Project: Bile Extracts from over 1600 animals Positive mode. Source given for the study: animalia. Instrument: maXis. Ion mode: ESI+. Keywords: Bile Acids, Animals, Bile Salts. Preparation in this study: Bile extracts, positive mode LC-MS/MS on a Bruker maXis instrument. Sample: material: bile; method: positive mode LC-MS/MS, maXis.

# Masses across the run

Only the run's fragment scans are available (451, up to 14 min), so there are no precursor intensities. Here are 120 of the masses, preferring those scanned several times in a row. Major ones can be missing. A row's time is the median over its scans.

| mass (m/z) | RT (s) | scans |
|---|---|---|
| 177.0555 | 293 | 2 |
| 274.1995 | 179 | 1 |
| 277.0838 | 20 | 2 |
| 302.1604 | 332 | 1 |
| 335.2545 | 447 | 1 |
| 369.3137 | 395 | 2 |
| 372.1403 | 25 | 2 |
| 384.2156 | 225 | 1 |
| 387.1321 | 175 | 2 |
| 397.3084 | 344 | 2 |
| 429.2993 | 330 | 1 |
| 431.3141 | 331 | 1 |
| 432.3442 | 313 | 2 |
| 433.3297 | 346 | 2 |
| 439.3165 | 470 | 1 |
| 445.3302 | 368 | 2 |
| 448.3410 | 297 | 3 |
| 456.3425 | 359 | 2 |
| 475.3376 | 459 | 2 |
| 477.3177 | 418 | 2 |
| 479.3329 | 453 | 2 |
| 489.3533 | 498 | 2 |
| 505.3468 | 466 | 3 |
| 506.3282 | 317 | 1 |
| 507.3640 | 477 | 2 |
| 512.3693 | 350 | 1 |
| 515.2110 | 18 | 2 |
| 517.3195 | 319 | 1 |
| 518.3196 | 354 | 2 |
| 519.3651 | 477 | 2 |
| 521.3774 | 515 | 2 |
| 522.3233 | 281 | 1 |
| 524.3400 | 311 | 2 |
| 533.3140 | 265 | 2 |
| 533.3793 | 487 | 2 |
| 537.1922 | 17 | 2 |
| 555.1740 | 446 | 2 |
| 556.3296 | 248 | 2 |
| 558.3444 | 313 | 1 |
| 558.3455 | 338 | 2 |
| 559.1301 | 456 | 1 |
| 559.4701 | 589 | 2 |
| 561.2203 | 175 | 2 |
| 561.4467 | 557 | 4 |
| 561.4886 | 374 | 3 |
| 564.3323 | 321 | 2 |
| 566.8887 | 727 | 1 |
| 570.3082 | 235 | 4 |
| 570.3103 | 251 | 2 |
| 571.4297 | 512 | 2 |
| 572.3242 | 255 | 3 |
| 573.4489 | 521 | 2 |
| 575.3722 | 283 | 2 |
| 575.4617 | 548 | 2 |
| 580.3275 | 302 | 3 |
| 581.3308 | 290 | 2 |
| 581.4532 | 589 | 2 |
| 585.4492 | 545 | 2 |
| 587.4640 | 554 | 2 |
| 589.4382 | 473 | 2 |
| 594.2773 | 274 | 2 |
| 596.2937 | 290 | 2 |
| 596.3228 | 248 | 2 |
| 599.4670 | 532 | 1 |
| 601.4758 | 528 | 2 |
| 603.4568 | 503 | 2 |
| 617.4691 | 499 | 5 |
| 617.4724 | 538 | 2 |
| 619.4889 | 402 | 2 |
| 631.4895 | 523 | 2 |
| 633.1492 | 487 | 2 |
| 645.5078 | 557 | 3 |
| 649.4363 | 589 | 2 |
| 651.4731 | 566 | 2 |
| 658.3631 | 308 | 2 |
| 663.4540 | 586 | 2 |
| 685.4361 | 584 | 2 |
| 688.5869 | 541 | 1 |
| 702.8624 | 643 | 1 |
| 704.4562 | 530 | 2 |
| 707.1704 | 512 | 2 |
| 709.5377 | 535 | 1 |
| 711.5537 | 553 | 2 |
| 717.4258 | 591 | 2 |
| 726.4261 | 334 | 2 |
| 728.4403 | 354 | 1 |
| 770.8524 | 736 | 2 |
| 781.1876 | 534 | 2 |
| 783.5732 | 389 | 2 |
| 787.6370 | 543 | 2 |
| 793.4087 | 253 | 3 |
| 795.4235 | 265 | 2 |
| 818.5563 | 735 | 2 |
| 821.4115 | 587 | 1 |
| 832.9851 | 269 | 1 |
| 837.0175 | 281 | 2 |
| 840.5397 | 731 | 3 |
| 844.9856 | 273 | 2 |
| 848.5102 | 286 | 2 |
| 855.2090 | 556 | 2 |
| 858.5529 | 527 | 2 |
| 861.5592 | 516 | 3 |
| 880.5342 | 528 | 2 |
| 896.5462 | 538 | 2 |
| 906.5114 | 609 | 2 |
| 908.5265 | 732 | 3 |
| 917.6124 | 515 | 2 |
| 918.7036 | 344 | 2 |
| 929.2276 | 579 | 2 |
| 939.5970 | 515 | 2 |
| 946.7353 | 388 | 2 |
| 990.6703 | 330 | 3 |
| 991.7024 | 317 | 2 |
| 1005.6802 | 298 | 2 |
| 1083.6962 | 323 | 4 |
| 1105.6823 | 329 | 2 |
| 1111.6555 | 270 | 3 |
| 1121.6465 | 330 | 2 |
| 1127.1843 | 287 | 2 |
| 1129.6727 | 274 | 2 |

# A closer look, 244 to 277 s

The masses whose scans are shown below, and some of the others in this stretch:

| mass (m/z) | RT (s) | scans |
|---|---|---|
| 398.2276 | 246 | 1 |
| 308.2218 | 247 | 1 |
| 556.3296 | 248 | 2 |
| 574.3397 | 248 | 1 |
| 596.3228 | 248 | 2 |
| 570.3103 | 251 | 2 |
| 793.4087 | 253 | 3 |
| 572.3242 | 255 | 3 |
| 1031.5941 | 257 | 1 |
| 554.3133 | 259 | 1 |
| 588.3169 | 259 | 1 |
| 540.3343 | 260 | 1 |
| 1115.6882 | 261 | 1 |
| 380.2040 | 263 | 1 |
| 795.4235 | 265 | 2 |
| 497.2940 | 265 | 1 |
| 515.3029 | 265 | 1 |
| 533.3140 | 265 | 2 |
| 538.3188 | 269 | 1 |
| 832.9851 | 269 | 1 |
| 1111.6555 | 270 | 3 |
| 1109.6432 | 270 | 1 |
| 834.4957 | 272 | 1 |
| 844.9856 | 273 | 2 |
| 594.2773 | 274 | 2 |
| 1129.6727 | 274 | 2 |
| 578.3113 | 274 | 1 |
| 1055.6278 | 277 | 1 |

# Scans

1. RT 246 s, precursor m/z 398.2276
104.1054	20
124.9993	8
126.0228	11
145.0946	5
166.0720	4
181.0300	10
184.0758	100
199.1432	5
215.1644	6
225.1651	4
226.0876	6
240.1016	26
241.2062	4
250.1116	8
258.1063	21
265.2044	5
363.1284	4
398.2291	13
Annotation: A weak lead: LPC 9:0, C17H36NO7P, [M+H]+.
Peak assignments:
  124.9993 = C2H6O4P+
  184.0758 = C12H10NO+
  215.1644 = C12H23O3+
  240.1016 = C8H19NO5P+
  398.2291 = C17H37NO7P+ precursor

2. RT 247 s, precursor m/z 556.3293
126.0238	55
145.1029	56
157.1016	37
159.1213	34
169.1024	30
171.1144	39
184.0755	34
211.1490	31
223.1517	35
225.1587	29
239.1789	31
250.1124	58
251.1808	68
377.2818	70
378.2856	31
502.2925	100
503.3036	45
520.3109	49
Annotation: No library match. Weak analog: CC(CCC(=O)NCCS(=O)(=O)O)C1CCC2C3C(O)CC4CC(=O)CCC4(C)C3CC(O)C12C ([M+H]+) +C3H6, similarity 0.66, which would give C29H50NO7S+. No confident formula. Mass differences fit 2 H2O to 520.3109. By mass alone: 157.1016 C12H13+.

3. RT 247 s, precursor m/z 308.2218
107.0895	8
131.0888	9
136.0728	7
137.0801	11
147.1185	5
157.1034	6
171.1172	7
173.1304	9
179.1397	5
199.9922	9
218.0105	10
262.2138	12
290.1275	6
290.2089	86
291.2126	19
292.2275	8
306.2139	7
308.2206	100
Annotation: Likely formula C18H29NO3 ([M+H]+, ion C18H30NO3+).
Structure candidates for C18H29NO3 [M+H]+, most likely first:
  O=C(O)CC1(CN2CC3(CCCCC3)CC2=O)CCCCC1 (0.23)
  something else (0.77)
Peak assignments:
  147.1185 = C11H15+
  290.2089 = C18H28NO2+

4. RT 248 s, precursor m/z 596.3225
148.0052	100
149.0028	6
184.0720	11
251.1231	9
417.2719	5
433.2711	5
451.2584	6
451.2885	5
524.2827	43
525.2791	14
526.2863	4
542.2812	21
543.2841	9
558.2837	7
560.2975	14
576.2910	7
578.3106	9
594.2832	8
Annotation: Best ion formula, uncertain: C29H51NNaO8S+. Class: Steroids and steroid derivatives.
Peak assignments:
  149.0028 = C6H6NaOS+
  184.0720 = C10H11NNaO+
  251.1231 = C12H20NaO4+
  578.3106 = C29H49NNaO7S+

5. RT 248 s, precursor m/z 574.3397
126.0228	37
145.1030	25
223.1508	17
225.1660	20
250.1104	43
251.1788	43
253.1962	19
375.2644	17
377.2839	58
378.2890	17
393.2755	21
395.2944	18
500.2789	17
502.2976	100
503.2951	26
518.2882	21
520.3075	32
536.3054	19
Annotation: Likely formula C29H51NO8S ([M+H]+, ion C29H52NO8S+). Class: Steroids and steroid derivatives.
Peak assignments:
  126.0228 = C2H8NO3S+
  223.1508 = C14H23S+
  250.1104 = C10H20NO4S+
  251.1788 = C19H23+
  393.2755 = C27H37O2+
  502.2976 = C29H44NO4S+
  520.3075 = C29H46NO5S+

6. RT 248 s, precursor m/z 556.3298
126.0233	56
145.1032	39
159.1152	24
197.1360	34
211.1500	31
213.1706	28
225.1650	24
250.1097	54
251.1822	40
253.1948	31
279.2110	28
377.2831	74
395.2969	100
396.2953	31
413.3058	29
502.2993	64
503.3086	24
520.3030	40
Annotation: Best ion formula, uncertain: C29H50NO7S+. Class: Steroids and steroid derivatives. This scan alone may not settle the call.
Peak assignments:
  126.0233 = C2H8NO3S+
  145.1032 = C8H17S+
  197.1360 = C12H21S+
  225.1650 = C17H21+
  251.1822 = C16H27S+
  253.1948 = C19H25+
  279.2110 = C21H27+
  377.2831 = C27H37O+
  502.2993 = C29H44NO4S+

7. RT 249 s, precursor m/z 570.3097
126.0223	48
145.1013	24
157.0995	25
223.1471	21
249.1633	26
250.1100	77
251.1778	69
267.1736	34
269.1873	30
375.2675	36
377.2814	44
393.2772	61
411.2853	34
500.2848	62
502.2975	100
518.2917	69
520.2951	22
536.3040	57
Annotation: Best ion formula, uncertain: C29H48NO8S+. This scan alone may not settle the call.
Peak assignments:
  126.0223 = C2H8NO3S+
  145.1013 = C11H13+
  223.1471 = C17H19+
  249.1633 = C19H21+
  250.1100 = C10H20NO4S+
  251.1778 = C19H23+
  267.1736 = C19H23O+
  375.2675 = C27H35O+
  377.2814 = C27H37O+
  393.2772 = C27H37O2+

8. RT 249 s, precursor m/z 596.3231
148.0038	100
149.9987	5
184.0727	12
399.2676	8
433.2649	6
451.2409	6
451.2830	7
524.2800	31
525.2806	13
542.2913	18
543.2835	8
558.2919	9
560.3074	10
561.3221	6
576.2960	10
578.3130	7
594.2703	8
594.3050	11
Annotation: Comes out with scan 5, and together they fit one molecule, C29H51NO8S, as [M+H]+ there and [M+Na]+ here. So this ion is probably C29H51NNaO8S+.
Peak assignments:
  149.9987 = C5H5NNaOS+
  578.3130 = C29H49NNaO7S+

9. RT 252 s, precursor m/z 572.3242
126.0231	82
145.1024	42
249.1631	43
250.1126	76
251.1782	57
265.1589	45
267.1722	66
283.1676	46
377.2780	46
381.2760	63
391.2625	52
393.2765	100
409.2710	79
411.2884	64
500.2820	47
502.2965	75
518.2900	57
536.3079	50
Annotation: Best ion formula, uncertain: C29H50NO8S+.
Peak assignments:
  126.0231 = C2H8NO3S+
  145.1024 = C11H13+
  249.1631 = C19H21+
  250.1126 = C10H20NO4S+
  251.1782 = C19H23+
  265.1589 = C19H21O+
  267.1722 = C19H23O+
  283.1676 = C19H23O2+
  381.2760 = C26H37O2+
  391.2625 = C27H35O2+
  393.2765 = C27H37O2+
  409.2710 = C27H37O3+
  411.2884 = C27H39O3+
  500.2820 = C29H42NO4S+
  536.3079 = C29H46NO6S+

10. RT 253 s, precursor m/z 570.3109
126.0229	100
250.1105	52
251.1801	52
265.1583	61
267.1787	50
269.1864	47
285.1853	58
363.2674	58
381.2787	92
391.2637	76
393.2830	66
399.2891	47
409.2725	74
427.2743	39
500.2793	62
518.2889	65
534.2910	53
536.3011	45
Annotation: Formula C29H49NO6P2 ([M+H]+), rings plus double bonds: 7. No structure assigned.
Peak assignments:
  251.1801 = C19H23+
  534.2910 = C29H46NO4P2+

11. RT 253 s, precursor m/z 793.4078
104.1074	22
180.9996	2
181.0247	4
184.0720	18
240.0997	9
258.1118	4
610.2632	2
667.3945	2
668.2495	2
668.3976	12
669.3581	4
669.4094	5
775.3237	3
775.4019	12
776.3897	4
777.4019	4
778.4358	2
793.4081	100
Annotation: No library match. No confident formula. Mass differences fit H2O to 775.4019. By mass alone: 104.1074 C5H14NO+.

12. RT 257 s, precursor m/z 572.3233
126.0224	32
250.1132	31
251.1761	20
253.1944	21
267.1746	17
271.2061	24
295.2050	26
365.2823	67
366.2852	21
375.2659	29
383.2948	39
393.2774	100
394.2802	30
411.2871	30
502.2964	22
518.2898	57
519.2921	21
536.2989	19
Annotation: Composition C29H50NO8S+; not identified further. Class: Steroids and steroid derivatives.
Peak assignments:
  126.0224 = C2H8NO3S+
  250.1132 = C10H20NO4S+
  253.1944 = C19H25+
  267.1746 = C19H23O+
  271.2061 = C19H27O+
  295.2050 = C21H27O+
  365.2823 = C26H37O+
  375.2659 = C27H35O+
  393.2774 = C27H37O2+
  411.2871 = C27H39O3+

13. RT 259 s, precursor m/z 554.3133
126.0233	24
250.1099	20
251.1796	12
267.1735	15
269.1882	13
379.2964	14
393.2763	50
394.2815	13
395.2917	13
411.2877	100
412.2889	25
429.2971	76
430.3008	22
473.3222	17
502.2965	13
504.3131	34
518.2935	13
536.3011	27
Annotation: Best ion formula, uncertain: C29H48NO7S+.
Peak assignments:
  126.0233 = C2H8NO3S+
  251.1796 = C19H23+
  267.1735 = C19H23O+
  269.1882 = C19H25O+
  379.2964 = C27H39O+
  393.2763 = C27H37O2+
  395.2917 = C27H39O2+
  411.2877 = C27H39O3+
  429.2971 = C27H41O4+
  473.3222 = C29H45O5+
  518.2935 = C29H44NO5S+
  536.3011 = C29H46NO6S+

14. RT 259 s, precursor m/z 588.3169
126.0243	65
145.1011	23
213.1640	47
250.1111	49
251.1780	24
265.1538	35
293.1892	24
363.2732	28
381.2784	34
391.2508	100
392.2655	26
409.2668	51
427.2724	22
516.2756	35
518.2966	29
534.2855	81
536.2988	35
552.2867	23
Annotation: Best ion formula, uncertain: C27H51NNaO9S+. Another ion of the same compound would help confirm this.
Peak assignments:
  145.1011 = C11H13+
  213.1640 = C16H21+
  250.1111 = C10H20NO4S+
  391.2508 = C20H39O5S+
  392.2655 = C19H38NO7+

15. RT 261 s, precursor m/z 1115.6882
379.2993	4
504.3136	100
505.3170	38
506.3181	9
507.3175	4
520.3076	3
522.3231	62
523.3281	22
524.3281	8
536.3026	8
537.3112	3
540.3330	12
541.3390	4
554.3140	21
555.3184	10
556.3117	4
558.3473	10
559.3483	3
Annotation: Composition C58H103N2O14S2+; not identified further. Class: Steroids and steroid derivatives.

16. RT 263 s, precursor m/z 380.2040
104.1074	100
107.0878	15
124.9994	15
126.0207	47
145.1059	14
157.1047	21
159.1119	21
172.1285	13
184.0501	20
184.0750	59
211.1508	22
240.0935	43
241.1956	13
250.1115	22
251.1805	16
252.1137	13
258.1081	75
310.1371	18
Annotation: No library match. No confident formula. By mass alone: 104.1074 C5H14NO+.

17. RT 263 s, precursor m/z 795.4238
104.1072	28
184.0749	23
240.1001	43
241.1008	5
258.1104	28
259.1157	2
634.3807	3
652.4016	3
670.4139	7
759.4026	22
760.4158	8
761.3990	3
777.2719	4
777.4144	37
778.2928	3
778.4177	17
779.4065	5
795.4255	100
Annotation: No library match. No confident formula. Mass differences fit H2O to 777.4144, 2 H2O to 759.4026. By mass alone: 104.1072 C5H14NO+.

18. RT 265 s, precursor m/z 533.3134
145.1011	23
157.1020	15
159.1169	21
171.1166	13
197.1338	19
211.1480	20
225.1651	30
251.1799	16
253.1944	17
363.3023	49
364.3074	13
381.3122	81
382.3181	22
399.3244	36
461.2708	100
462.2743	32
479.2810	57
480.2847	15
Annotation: [M+H]+ of C27H48O8S; a weak lead is 5b-Cyprinol sulfate, CC(CCCC(CO)COS(=O)(=O)O)C1CCC2C3C(O)CC4CC(O)CCC4(C)C3CC(O)C12C or something close to it. Class: Steroids and steroid derivatives.
Peak assignments:
  145.1011 = C11H13+
  157.1020 = C12H13+
  159.1169 = C12H15+
  171.1166 = C13H15+
  197.1338 = C15H17+
  211.1480 = C16H19+
  251.1799 = C19H23+
  253.1944 = C19H25+
  461.2708 = C27H41O4S+
  479.2810 = C27H43O5S+

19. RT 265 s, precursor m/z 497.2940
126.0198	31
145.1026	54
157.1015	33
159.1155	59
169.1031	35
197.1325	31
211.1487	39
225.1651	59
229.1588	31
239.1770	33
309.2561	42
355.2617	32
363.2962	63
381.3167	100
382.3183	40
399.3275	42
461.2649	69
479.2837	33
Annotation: Composition C27H45O6S+; not identified further. Class: Steroids and steroid derivatives.
Peak assignments:
  145.1026 = C11H13+
  157.1015 = C12H13+
  159.1155 = C12H15+
  169.1031 = C10H17S+
  197.1325 = C15H17+
  211.1487 = C16H19+
  229.1588 = C16H21O+
  309.2561 = C23H33+
  355.2617 = C24H35O2+
  381.3167 = C24H45OS+
  399.3275 = C27H43O2+
  479.2837 = C27H43O5S+

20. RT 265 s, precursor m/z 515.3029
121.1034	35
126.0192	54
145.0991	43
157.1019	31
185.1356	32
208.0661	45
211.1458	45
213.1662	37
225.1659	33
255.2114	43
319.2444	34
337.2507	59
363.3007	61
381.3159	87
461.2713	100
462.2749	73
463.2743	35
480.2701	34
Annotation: Best ion formula, uncertain: C27H47O7S+. Class: Steroids and steroid derivatives.
Peak assignments:
  157.1019 = C12H13+
  185.1356 = C11H21S+
  213.1662 = C13H25S+
  255.2114 = C19H27+
  337.2507 = C24H33O+
  381.3159 = C24H45OS+
  461.2713 = C27H41O4S+
  463.2743 = C23H43O7S+

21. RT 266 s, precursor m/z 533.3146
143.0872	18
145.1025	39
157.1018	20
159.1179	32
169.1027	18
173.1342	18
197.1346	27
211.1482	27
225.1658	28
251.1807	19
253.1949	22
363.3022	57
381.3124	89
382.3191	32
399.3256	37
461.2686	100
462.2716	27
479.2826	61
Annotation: [M+H]+ of C27H48O8S; a weak lead is 5b-Cyprinol sulfate, CC(CCCC(CO)COS(=O)(=O)O)C1CCC2C3C(O)CC4CC(O)CCC4(C)C3CC(O)C12C or something close to it. Class: Steroids and steroid derivatives.
Peak assignments:
  143.0872 = C11H11+
  145.1025 = C11H13+
  157.1018 = C12H13+
  159.1179 = C12H15+
  169.1027 = C13H13+
  173.1342 = C13H17+
  197.1346 = C12H21S+
  211.1482 = C16H19+
  253.1949 = C19H25+
  399.3256 = C24H47O2S+
  461.2686 = C27H41O4S+
  479.2826 = C27H43O5S+

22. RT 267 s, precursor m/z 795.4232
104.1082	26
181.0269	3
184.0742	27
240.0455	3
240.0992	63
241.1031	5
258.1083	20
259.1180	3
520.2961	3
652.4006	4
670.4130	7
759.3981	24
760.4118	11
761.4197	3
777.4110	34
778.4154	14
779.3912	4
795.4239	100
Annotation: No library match. No confident formula. Mass differences fit H2O to 777.4110. By mass alone: 104.1082 C5H14NO+.

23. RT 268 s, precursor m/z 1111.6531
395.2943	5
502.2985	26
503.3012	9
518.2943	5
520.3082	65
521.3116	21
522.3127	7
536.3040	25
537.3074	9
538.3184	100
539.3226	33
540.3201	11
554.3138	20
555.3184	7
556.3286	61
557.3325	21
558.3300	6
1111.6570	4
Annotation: Composition C58H99N2O14S2+; not identified further. Another ion of the same compound would help confirm this. Much of the strong signal is not assigned to this ion.

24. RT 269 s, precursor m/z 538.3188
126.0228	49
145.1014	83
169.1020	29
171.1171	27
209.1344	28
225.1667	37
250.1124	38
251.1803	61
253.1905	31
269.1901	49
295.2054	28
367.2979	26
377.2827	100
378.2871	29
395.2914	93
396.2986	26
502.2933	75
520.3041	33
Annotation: Composition C29H48NO6S+; not identified further. Class: Steroids and steroid derivatives.
Peak assignments:
  126.0228 = C2H8NO3S+
  145.1014 = C11H13+
  169.1020 = C13H13+
  171.1171 = C13H15+
  225.1667 = C14H25S+
  250.1124 = C10H20NO4S+
  251.1803 = C19H23+
  269.1901 = C19H25O+
  295.2054 = C21H27O+
  367.2979 = C26H39O+
  377.2827 = C27H37O+
  395.2914 = C27H39O2+

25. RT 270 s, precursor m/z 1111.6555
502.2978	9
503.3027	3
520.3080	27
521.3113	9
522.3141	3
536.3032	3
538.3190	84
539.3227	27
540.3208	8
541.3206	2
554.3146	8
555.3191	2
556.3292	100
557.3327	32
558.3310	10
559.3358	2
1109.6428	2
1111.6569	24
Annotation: Composition C58H99N2O14S2+; not identified further. Another ion of the same compound would help confirm this. Much of the strong signal is not assigned to this ion.

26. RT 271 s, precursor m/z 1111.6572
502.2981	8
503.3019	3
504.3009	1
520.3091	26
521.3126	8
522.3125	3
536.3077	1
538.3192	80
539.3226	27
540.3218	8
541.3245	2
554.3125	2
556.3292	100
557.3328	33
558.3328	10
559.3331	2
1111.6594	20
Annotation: Composition C58H99N2O14S2+; not identified further. Another ion of the same compound would help confirm this. Much of the strong signal is not assigned to this ion.

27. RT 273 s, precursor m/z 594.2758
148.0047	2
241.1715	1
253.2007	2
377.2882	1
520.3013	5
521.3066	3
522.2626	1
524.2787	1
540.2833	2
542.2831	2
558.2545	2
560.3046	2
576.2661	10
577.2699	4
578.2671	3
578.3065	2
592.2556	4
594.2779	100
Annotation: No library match. No confident formula. Mass differences fit H2O to 576.2661, 2 H2O to 558.2545.

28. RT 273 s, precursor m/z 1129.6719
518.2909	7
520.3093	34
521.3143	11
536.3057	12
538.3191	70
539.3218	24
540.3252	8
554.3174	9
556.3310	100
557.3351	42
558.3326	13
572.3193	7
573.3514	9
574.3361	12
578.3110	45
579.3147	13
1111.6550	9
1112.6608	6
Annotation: Best ion formula, uncertain: C58H101N2O15S2+. Another ion of the same compound would help confirm this. Much of the strong signal is not assigned to this ion.

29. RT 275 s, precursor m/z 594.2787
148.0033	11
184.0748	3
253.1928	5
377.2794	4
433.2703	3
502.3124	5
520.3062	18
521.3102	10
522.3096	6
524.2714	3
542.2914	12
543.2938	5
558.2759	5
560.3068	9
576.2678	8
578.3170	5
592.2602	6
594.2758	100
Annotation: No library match. Tentative formulas, best first: C29H46ClNNaO8+, score 0.31. Mass differences fit H2O to 576.2678.

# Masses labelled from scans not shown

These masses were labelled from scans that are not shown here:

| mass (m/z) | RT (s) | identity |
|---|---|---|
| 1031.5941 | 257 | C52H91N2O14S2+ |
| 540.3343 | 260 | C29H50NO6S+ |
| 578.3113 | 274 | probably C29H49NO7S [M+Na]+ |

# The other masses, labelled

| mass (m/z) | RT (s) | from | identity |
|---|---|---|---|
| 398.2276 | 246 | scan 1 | tentatively LPC 9:0, C17H36NO7P [M+H]+, often an added standard |
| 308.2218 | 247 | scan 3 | probably C18H29NO3 [M+H]+ |
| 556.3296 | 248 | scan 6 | tentatively C29H50NO7S+ |
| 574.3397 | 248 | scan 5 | probably C29H51NO8S [M+H]+ |
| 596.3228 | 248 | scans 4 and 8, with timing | probably [M+Na]+ of the molecule that gives 574.3397 (C29H51NO8S) |
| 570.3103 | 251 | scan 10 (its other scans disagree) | probably C29H49NO6P2 [M+H]+ |
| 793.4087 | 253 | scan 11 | unknown |
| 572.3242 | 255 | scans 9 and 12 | tentatively C29H50NO8S+ |
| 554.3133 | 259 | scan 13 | tentatively C29H48NO7S+ |
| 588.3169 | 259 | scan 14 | tentatively C27H51NNaO9S+ |
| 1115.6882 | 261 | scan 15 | C58H103N2O14S2+ |
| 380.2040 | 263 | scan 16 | unknown |
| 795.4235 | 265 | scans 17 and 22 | unknown |
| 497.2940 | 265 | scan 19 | C27H45O6S+ |
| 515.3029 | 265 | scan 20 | tentatively C27H47O7S+ |
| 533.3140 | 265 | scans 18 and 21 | tentatively 5b-Cyprinol sulfate or an isomer, C27H48O8S [M+H]+ |
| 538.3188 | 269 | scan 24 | C29H48NO6S+ |
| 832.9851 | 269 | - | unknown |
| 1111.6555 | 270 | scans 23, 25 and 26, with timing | probably [2M+H]+ of the molecule that gives 578.3113 (C29H49NO7S) |
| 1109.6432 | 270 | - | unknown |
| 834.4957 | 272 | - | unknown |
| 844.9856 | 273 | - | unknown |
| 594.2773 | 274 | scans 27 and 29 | unknown |
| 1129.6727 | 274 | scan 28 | tentatively C58H101N2O15S2+ (the spectrum may be mixed) |
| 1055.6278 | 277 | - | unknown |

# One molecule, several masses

- At 248 s, 2 masses probably come from one molecule, C29H51NO8S: 574.3397 [M+H]+ and 596.3228 [M+Na]+.
- At 274 s, 2 masses probably come from one molecule, C29H49NO7S: 578.3113 [M+Na]+ and 1111.6555 [2M+H]+.